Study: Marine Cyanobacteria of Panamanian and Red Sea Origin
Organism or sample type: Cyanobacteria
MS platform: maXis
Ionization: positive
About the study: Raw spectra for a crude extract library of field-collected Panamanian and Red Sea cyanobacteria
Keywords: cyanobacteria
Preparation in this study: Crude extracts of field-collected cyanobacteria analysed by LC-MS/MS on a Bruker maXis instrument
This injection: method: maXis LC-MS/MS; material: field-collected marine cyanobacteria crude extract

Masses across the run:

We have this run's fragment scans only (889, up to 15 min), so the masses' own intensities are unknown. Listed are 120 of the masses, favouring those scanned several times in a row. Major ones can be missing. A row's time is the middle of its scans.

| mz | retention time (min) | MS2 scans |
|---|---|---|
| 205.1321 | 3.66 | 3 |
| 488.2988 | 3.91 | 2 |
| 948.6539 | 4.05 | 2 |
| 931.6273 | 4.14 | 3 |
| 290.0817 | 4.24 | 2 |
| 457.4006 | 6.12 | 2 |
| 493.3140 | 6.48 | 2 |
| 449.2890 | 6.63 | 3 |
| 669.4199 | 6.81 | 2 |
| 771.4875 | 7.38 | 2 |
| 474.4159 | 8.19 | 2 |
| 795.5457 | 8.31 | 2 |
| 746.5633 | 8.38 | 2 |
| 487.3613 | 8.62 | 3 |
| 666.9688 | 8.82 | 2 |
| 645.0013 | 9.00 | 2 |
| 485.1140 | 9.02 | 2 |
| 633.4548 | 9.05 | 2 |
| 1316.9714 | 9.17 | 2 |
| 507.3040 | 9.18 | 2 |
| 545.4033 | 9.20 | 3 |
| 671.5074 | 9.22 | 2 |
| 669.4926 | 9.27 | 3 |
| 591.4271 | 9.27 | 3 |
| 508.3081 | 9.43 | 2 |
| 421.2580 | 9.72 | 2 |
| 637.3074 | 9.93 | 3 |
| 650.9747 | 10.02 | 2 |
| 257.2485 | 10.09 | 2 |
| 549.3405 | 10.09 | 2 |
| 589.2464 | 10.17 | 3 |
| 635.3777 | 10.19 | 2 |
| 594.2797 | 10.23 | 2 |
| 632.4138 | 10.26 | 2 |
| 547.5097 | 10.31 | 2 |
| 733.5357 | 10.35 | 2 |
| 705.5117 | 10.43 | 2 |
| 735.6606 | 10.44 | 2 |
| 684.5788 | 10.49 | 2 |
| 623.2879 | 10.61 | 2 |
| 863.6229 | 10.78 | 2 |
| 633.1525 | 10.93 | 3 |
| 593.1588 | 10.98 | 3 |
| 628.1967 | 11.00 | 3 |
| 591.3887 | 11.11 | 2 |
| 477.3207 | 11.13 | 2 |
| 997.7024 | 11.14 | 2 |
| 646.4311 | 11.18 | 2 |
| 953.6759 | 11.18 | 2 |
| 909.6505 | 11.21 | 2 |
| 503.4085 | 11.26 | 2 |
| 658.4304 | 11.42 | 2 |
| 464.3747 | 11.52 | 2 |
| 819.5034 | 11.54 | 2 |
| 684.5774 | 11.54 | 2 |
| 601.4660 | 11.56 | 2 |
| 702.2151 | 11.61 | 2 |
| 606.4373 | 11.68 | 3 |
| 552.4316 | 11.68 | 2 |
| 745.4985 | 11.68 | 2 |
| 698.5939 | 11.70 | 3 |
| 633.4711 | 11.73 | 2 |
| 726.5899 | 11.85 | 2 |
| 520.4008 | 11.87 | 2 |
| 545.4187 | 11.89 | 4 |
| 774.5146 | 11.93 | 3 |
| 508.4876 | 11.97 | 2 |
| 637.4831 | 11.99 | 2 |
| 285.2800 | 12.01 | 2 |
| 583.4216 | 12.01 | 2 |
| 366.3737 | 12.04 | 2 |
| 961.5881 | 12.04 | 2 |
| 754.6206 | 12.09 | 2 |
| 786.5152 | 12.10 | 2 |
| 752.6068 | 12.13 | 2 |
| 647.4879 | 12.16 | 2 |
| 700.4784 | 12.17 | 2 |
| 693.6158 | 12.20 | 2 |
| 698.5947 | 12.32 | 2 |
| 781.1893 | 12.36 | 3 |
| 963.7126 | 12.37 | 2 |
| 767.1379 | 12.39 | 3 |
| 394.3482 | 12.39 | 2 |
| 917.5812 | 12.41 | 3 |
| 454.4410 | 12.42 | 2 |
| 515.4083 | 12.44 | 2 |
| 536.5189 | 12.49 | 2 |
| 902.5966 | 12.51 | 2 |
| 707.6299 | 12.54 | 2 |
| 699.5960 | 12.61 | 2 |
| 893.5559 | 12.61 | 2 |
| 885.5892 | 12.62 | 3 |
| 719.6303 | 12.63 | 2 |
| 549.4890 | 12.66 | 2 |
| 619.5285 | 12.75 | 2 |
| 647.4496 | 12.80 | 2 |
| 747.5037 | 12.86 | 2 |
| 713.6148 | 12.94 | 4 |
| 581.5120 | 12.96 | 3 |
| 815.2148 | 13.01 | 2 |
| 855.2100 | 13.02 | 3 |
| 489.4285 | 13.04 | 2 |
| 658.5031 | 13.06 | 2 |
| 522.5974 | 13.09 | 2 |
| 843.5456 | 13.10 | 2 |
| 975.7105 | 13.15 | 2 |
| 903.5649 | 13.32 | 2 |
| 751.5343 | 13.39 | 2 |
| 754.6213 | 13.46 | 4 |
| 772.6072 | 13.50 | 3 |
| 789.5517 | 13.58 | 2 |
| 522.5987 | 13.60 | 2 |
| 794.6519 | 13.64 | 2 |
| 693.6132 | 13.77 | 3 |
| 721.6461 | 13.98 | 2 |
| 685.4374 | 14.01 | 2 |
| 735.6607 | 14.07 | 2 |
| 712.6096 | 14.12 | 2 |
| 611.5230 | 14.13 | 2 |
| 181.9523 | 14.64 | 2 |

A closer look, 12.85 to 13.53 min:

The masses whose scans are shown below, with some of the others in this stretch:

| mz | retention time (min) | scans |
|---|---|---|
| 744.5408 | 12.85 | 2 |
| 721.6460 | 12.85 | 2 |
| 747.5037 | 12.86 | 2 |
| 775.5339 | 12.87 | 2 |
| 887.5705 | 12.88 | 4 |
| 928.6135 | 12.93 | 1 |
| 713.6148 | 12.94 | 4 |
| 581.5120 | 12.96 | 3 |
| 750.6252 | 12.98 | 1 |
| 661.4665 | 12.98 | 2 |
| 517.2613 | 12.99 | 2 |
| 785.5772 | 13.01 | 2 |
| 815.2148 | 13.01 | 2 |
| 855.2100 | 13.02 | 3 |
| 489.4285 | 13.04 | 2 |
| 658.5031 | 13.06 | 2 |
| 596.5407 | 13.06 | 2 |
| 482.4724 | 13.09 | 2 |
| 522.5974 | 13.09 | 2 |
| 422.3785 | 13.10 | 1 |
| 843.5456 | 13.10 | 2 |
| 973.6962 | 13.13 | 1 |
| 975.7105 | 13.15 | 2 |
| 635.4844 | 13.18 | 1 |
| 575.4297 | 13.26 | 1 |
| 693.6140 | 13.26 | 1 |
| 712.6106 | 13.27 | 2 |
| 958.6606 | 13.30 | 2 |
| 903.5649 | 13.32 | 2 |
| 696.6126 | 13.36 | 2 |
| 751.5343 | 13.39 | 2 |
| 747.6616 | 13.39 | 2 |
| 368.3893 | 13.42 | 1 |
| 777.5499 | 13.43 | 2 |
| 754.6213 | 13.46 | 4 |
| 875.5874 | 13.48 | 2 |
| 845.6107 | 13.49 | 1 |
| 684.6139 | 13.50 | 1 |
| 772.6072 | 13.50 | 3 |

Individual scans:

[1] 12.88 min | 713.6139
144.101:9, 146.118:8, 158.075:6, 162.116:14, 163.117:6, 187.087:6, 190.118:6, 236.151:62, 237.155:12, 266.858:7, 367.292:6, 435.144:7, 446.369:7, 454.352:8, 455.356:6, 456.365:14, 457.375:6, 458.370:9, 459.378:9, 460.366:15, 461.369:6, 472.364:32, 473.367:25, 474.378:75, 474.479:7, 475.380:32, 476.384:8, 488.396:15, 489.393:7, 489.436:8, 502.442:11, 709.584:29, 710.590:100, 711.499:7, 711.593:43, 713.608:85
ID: Tentative composition C42H82NO7+. What was isolated is the M+1 isotope of that ion.

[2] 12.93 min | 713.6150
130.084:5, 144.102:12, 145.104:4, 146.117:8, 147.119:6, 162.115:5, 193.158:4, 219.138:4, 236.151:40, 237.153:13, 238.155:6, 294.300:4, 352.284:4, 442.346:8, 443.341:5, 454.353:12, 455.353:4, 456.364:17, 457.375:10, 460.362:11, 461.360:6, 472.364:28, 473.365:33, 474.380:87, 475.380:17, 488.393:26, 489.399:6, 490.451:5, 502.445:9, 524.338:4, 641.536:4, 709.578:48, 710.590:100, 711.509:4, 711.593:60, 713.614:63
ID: Tentative composition C42H82NO7+. What was isolated is the M+1 isotope of that ion.

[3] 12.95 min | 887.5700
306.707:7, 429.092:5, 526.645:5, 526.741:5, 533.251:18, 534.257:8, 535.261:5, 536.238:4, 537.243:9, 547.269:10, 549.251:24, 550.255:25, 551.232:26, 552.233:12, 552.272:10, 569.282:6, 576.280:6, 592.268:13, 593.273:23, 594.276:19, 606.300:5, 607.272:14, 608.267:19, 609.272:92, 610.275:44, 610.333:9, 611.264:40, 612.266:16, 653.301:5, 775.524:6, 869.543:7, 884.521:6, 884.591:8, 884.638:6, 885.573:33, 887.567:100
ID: Tentative composition C55H75N4O6+.
Candidates for C55H74N4O6 [M+H]+, with the chance of each:
Bacteriochlorophyll B, CC=C1c2cc3[nH]c4c(c3C)C(=O)C(C(=O)OC)c4c3nc(cc4[nH]c(cc(n2)C1C)c(C(C)=O)c4C)C(C)C3CCC(=O)OCC=C(C)CCCC(C)CCCC(C)CCCC(C)C, p=0.19
C=Cc1c2[nH]c(c1C)C=C1NC(=C3c4[nH]c(c(C)c4C(=O)C3C(=O)OC)C=c3[nH]c(c(C=O)c3CC)=C2)C(CCC(=O)OCC=C(C)CCCC(C)CCCC(C)CCCC(C)C)C1C, p=0.04
C=Cc1c(=CO)c2cc3nc(c4c5nc(cc6[nH]c(cc1[nH]2)c(C)c6CC)=C(C)C5=C(O)C4C(=O)OC)C(CCC(=O)OCC=C(C)CCCC(C)CCCC(C)CCCC(C)C)C3C, p=0.03
other, p=0.74
Assigned peaks:
m/z 887.567 precursor
m/z 609.272 C35H37N4O6+
m/z 606.300 C37H40N3O5+
m/z 593.273 C35H37N4O5+
m/z 592.268 C37H38NO6+
m/z 552.272 C35H38NO5+
m/z 551.232 C32H31N4O5+
m/z 550.255 C35H36NO5+
m/z 549.251 C33H33N4O4+
m/z 547.269 C34H35N4O3+
m/z 537.243 C33H33N2O5+
m/z 536.238 C34H34NO5+
m/z 533.251 C33H33N4O3+

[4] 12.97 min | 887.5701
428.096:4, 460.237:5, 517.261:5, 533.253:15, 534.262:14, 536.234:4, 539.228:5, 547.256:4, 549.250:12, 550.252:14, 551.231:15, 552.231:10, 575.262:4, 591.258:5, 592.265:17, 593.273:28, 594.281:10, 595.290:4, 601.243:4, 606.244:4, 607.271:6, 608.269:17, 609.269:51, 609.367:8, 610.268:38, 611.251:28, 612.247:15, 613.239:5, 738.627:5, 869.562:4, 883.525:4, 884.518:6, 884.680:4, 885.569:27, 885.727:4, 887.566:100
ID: Tentative composition C55H75N4O6+. The call may need more than this one scan.
Candidates for C55H74N4O6 [M+H]+, with the chance of each:
Bacteriochlorophyll B, CC=C1c2cc3[nH]c4c(c3C)C(=O)C(C(=O)OC)c4c3nc(cc4[nH]c(cc(n2)C1C)c(C(C)=O)c4C)C(C)C3CCC(=O)OCC=C(C)CCCC(C)CCCC(C)CCCC(C)C, p=0.08
C=Cc1c2[nH]c(c1C)C=C1NC(=C3c4[nH]c(c(C)c4C(=O)C3C(=O)OC)C=c3[nH]c(c(C=O)c3CC)=C2)C(CCC(=O)OCC=C(C)CCCC(C)CCCC(C)CCCC(C)C)C1C, p=0.03
other, p=0.89
Assigned peaks:
m/z 887.566 precursor
m/z 869.562 C55H73N4O5+ (H2O lost)
m/z 609.269 C35H37N4O6+
m/z 608.269 C36H38N3O6+
m/z 595.290 C35H39N4O5+
m/z 594.281 C37H40NO6+
m/z 593.273 C35H37N4O5+
m/z 592.265 C37H38NO6+
m/z 591.258 C35H35N4O5+
m/z 575.262 C35H35N4O4+
m/z 551.231 C32H31N4O5+
m/z 549.250 C33H33N4O4+
m/z 539.228 C31H31N4O5+
m/z 533.253 C33H33N4O3+
m/z 460.237 C31H30N3O+

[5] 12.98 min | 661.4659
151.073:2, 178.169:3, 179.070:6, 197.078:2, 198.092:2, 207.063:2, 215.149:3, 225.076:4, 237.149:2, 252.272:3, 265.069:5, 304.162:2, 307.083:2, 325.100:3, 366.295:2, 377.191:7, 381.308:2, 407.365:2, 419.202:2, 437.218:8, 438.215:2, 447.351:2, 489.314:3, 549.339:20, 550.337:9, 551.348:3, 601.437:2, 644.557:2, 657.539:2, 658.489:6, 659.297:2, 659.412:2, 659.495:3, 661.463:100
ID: Tentative composition C37H66NaO8+.
Assigned peaks:
m/z 661.463 precursor
m/z 601.437 C35H62NaO6+ (C2H4O2 lost)
m/z 549.339 C29H50NaO8+ (C8H16 lost)
m/z 489.314 C27H46NaO6+ (C10H20O2 lost)
m/z 447.351 C28H47O4+
m/z 437.218 C21H34NaO8+
m/z 419.202 C21H32NaO7+
m/z 377.191 C19H30NaO6+
m/z 197.078 C8H14NaO4+
m/z 151.073 C7H12NaO2+

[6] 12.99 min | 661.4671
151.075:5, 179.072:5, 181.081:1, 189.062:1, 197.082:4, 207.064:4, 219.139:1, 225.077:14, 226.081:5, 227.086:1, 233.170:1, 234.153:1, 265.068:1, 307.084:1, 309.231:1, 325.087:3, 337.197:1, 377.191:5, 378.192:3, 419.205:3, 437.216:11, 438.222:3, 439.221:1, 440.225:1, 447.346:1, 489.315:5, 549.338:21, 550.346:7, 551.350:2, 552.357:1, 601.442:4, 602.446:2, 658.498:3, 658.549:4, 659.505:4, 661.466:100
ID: Tentative composition C37H66NaO8+.
Assigned peaks:
m/z 661.466 precursor
m/z 601.442 C35H62NaO6+ (C2H4O2 lost)
m/z 549.338 C29H50NaO8+ (C8H16 lost)
m/z 489.315 C27H46NaO6+ (C10H20O2 lost)
m/z 437.216 C21H34NaO8+
m/z 419.205 C21H32NaO7+
m/z 377.191 C19H30NaO6+
m/z 309.231 C15H33O6+
m/z 225.077 C11H13O5+
m/z 219.139 C14H19O2+
m/z 197.082 C10H13O4+
m/z 179.072 C10H11O3+
m/z 151.075 C9H11O2+

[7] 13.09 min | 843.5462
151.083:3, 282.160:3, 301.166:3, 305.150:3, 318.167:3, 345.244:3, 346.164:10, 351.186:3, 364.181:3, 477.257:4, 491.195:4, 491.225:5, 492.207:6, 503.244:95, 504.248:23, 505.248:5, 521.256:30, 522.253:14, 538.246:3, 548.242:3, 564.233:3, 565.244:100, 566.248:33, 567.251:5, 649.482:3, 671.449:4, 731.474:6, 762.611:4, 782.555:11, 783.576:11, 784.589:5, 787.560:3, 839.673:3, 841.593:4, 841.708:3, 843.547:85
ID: Tentative composition C53H71N4O5+. This scan alone may not settle the call.
Candidates for C53H70N4O5 [M+H]+, with the chance of each:
Aristophyll-C, C=Cc1c(C)c2cc3nc(c4c5[nH]c(cc6nc(cc1[nH]2)C(C)=C6CC)c(C)c5C(=O)OC4=O)C(CCC(=O)OCC=C(C)CCCC(C)CCCC(C)CCCC(C)C)C3C, p=0.25
C=CC1=C(C)c2cc3[nH]c(c4c5[nH]c(cc6nc(cc1n2)C(C)=C6CC)c(C)c5C(=O)OC4=O)C(CCC(=O)OCC(C)=CCCC(C)CCCC(C)CCCC(C)CC)C3C, p=0.03
other, p=0.72
Assigned peaks:
m/z 843.547 precursor
m/z 565.244 C33H33N4O5+
m/z 521.256 C32H33N4O3+
m/z 503.244 C32H31N4O2+
m/z 346.164 C19H24NO5+

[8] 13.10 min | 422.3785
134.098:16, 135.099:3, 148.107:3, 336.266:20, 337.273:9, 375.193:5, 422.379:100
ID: Likely formula C30H47N ([M+H]+, ion C30H48N+).
Assigned peaks:
m/z 422.379 precursor
m/z 336.266 C24H34N+ (C6H14 lost)
m/z 134.098 C9H12N+

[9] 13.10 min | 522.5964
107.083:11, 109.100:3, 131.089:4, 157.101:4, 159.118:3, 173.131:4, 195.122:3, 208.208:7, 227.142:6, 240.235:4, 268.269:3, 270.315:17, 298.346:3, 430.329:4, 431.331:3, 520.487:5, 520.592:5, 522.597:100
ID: Tentative composition C36H76N+. This scan alone may not settle the call.

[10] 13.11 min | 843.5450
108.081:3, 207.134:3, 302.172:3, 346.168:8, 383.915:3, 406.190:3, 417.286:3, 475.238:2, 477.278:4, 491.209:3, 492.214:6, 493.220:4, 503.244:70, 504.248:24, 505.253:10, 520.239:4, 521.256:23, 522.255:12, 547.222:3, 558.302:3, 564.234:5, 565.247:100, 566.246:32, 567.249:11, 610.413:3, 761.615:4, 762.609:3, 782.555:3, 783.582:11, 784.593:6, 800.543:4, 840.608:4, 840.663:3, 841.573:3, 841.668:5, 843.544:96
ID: Likely formula C53H70N4O5 ([M+H]+, ion C53H71N4O5+). This scan alone may not settle the call.
Candidates for C53H70N4O5 [M+H]+, with the chance of each:
Aristophyll-C, C=Cc1c(C)c2cc3nc(c4c5[nH]c(cc6nc(cc1[nH]2)C(C)=C6CC)c(C)c5C(=O)OC4=O)C(CCC(=O)OCC=C(C)CCCC(C)CCCC(C)CCCC(C)C)C3C, p=0.28
C=CC1=C(C)c2cc3[nH]c(c4c5[nH]c(cc6nc(cc1n2)C(C)=C6CC)c(C)c5C(=O)OC4=O)C(CCC(=O)OCC(C)=CCCC(C)CCCC(C)CCCC(C)CC)C3C, p=0.04
other, p=0.68
Assigned peaks:
m/z 843.544 precursor
m/z 800.543 C52H70N3O4+ (HNCO lost)
m/z 565.247 C33H33N4O5+
m/z 521.256 C32H33N4O3+
m/z 503.244 C32H31N4O2+
m/z 493.220 C30H29N4O3+
m/z 492.214 C32H30NO4+

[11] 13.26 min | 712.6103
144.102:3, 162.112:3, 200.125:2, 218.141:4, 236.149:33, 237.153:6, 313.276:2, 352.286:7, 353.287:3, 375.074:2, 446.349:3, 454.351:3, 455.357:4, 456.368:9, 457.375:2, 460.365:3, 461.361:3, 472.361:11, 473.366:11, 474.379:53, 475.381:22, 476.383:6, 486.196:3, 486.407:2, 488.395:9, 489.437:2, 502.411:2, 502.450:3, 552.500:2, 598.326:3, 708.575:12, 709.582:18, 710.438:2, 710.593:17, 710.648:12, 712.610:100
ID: Likely formula C42H81NO7 ([M+H]+, ion C42H82NO7+).
Assigned peaks:
m/z 712.610 precursor
m/z 502.450 C29H60NO5+
m/z 502.411 C28H56NO6+
m/z 488.395 C27H54NO6+
m/z 474.379 C26H52NO6+
m/z 472.361 C26H50NO6+
m/z 460.365 C25H50NO6+
m/z 456.368 C26H50NO5+
m/z 454.351 C26H48NO5+
m/z 446.349 C24H48NO6+
m/z 352.286 C21H38NO3+
m/z 236.149 C10H22NO5+
m/z 218.141 C10H20NO4+
m/z 162.112 C7H16NO3+
m/z 144.102 C7H14NO2+

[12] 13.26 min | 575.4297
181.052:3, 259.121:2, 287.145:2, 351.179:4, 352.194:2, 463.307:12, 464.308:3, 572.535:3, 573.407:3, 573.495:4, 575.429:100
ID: Tentative composition C33H60NaO6+. This scan alone may not settle the call.
Candidates for C33H60O6 [M+Na]+, with the chance of each:
tris(2-ethylhexyl) cyclohexane-1,2,4-tricarboxylate, CCCCC(CC)COC(=O)C1CCC(C(=O)OCC(CC)CCCC)C(C(=O)OCC(CC)CCCC)C1, p=0.19
tris(2-ethylhexyl) cyclohexane-1,3,5-tricarboxylate, CCCCC(CC)COC(=O)C1CC(C(=O)OCC(CC)CCCC)CC(C(=O)OCC(CC)CCCC)C1, p=0.06
other, p=0.75
Assigned peaks:
m/z 575.429 precursor
m/z 463.307 C25H44NaO6+ (C8H16 lost)
m/z 351.179 C17H28NaO6+
m/z 181.052 C9H9O4+

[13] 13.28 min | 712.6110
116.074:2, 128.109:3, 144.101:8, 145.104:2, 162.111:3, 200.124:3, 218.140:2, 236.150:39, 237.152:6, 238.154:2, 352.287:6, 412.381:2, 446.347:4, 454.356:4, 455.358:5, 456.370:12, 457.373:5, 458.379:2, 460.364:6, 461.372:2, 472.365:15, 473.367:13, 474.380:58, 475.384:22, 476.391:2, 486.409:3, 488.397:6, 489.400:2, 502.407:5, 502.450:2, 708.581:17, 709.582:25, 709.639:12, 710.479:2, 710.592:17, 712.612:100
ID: Likely formula C42H81NO7 ([M+H]+, ion C42H82NO7+).
Assigned peaks:
m/z 712.612 precursor
m/z 502.407 C28H56NO6+
m/z 488.397 C27H54NO6+
m/z 474.380 C26H52NO6+
m/z 472.365 C26H50NO6+
m/z 460.364 C25H50NO6+
m/z 456.370 C26H50NO5+
m/z 454.356 C26H48NO5+
m/z 446.347 C24H48NO6+
m/z 352.287 C21H38NO3+
m/z 236.150 C10H22NO5+
m/z 144.101 C7H14NO2+

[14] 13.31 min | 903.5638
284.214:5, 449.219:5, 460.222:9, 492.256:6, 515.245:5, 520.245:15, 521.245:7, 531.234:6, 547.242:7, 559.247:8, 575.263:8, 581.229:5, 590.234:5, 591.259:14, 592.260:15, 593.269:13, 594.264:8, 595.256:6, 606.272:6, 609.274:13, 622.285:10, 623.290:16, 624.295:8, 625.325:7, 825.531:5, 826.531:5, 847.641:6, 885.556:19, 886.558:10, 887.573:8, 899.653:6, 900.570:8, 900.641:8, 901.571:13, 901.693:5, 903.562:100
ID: Likely formula C55H74N4O7 ([M+H]+, ion C55H75N4O7+). This scan alone may not settle the call.
Candidates for C55H74N4O7 [M+H]+, with the chance of each:
C=Cc1c(C)c2cc3nc(c4c5nc(cc6[nH]c(cc1[nH]2)c(C)c6CC)C(C)=C5C(=O)OC4(O)C(=O)OC)C(CCC(=O)OCC=C(C)CCCC(C)CCCC(C)CCCC(C)C)C3C, p=0.38
other, p=0.62
Assigned peaks:
m/z 903.562 precursor
m/z 885.556 C55H73N4O6+ (H2O lost)
m/z 826.531 C50H72N3O7+ (C5H3N lost)
m/z 825.531 C53H69N4O4+ (C2H6O3 lost)
m/z 623.290 C36H39N4O6+
m/z 609.274 C35H37N4O6+
m/z 595.256 C34H35N4O6+
m/z 594.264 C35H36N3O6+
m/z 591.259 C35H35N4O5+
m/z 590.234 C35H32N3O6+
m/z 581.229 C34H33N2O7+
m/z 575.263 C35H35N4O4+
m/z 492.256 C33H34NO3+
m/z 284.214 C18H26N3+

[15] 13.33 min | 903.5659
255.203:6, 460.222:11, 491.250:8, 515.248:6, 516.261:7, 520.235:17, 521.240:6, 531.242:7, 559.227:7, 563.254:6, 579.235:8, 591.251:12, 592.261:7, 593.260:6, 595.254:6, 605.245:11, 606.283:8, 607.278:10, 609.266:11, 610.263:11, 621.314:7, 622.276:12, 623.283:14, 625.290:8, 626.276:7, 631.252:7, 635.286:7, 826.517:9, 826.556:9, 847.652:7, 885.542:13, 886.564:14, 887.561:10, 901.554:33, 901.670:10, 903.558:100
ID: Likely formula C55H74N4O7 ([M+H]+, ion C55H75N4O7+). This scan alone may not settle the call.
Candidates for C55H74N4O7 [M+H]+, with the chance of each:
C=Cc1c(C)c2cc3nc(c4c5nc(cc6[nH]c(cc1[nH]2)c(C)c6CC)C(C)=C5C(=O)OC4(O)C(=O)OC)C(CCC(=O)OCC=C(C)CCCC(C)CCCC(C)CCCC(C)C)C3C, p=0.34
other, p=0.66
Assigned peaks:
m/z 903.558 precursor
m/z 826.556 C54H72N3O4+ (CH3NO3 lost)
m/z 826.517 C53H68N3O5+ (C2H7NO2 lost)
m/z 635.286 C37H39N4O6+
m/z 625.290 C37H41N2O7+
m/z 623.283 C36H39N4O6+
m/z 622.276 C38H40NO7+
m/z 607.278 C37H39N2O6+
m/z 606.283 C38H40NO6+
m/z 605.245 C35H33N4O6+
m/z 595.254 C34H35N4O6+
m/z 591.251 C36H35N2O6+
m/z 579.235 C36H35O7+
m/z 559.227 C35H31N2O5+
m/z 520.235 C30H34NO7+
m/z 516.261 C34H34N3O2+

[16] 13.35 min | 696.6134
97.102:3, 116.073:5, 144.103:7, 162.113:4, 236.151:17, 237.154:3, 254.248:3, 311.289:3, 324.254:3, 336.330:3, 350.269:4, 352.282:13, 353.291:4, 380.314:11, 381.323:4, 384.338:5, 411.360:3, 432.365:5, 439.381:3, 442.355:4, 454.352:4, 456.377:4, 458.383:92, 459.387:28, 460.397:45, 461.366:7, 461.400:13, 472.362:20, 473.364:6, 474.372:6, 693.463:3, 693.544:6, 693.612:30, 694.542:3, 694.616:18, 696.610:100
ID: Tentative composition C42H82NO6+. This scan alone may not settle the call.
Assigned peaks:
m/z 696.610 precursor
m/z 472.362 C26H50NO6+
m/z 460.397 C26H54NO5+
m/z 458.383 C26H52NO5+
m/z 454.352 C26H48NO5+
m/z 442.355 C25H48NO5+
m/z 432.365 C24H50NO5+
m/z 380.314 C23H42NO3+
m/z 352.282 C21H38NO3+
m/z 350.269 C21H36NO3+
m/z 236.151 C10H22NO5+
m/z 162.113 C7H16NO3+
m/z 144.103 C7H14NO2+
m/z 116.073 C5H10NO2+

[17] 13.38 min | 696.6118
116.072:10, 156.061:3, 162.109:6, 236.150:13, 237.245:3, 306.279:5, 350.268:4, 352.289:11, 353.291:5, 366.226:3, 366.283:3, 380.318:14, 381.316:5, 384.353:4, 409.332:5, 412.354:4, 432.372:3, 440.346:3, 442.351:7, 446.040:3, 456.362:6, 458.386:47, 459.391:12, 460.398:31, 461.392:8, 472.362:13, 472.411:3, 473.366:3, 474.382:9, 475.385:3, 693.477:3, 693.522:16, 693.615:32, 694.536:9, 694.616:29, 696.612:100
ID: Tentative composition C42H82NO6+. This scan alone may not settle the call.
Assigned peaks:
m/z 696.612 precursor
m/z 474.382 C26H52NO6+
m/z 472.362 C26H50NO6+
m/z 460.398 C26H54NO5+
m/z 458.386 C26H52NO5+
m/z 442.351 C25H48NO5+
m/z 432.372 C24H50NO5+
m/z 409.332 C25H45O4+
m/z 381.316 C27H41O+
m/z 380.318 C23H42NO3+
m/z 350.268 C21H36NO3+
m/z 306.279 C20H36NO+
m/z 236.150 C10H22NO5+
m/z 116.072 C5H10NO2+

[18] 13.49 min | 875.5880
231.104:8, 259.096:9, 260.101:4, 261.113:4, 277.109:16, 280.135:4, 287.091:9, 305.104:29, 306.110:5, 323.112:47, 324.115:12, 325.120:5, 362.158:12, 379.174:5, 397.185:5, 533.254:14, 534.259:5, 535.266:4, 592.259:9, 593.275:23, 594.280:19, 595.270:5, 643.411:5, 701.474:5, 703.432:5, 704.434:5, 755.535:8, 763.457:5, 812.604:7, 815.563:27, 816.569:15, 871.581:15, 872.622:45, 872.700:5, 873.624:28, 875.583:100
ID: Tentative composition C48H84NaO12+.
Assigned peaks:
m/z 875.583 precursor
m/z 815.563 C46H80NaO10+ (C2H4O2 lost)
m/z 763.457 C40H68NaO12+ (C8H16 lost)
m/z 703.432 C38H64NaO10+ (C10H20O2 lost)
m/z 701.474 C36H70NaO11+ (C12H14O lost)
m/z 595.270 C28H44NaO12+
m/z 305.104 C16H17O6+
m/z 277.109 C15H17O5+
m/z 231.104 C14H15O3+

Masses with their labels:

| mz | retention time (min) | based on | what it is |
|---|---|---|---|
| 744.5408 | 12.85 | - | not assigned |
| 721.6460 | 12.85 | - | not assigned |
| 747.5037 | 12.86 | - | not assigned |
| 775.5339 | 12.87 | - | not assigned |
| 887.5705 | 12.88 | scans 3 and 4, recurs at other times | tentatively C55H75N4O6+ (perhaps background, or a peak's tail) |
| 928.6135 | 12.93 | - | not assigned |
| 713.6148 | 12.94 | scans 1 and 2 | perhaps an isotope peak of C42H82NO7+ |
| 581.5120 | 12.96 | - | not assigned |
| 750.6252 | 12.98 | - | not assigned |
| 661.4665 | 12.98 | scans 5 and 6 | tentatively C37H66NaO8+ |
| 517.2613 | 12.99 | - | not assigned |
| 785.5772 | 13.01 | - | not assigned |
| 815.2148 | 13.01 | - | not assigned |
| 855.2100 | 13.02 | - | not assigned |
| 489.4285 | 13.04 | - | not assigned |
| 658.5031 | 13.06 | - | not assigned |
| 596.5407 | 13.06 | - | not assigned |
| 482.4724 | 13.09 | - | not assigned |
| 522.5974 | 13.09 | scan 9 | tentatively C36H76N+ |
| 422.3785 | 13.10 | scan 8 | probably C30H47N [M+H]+ |
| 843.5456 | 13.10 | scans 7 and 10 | probably C53H70N4O5 [M+H]+ |
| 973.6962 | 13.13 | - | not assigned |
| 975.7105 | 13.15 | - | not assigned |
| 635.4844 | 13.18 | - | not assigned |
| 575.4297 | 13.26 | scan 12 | tentatively C33H60NaO6+ |
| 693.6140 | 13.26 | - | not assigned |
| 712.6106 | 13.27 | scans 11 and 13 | probably C42H81NO7 [M+H]+ |
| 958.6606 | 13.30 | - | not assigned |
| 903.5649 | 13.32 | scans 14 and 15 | probably C55H74N4O7 [M+H]+ |
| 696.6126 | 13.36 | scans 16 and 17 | tentatively C42H82NO6+ |
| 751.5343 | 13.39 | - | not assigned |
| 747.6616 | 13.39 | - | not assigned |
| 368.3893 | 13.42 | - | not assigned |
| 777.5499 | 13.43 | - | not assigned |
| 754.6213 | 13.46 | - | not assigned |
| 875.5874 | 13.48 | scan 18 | tentatively C48H84NaO12+ |
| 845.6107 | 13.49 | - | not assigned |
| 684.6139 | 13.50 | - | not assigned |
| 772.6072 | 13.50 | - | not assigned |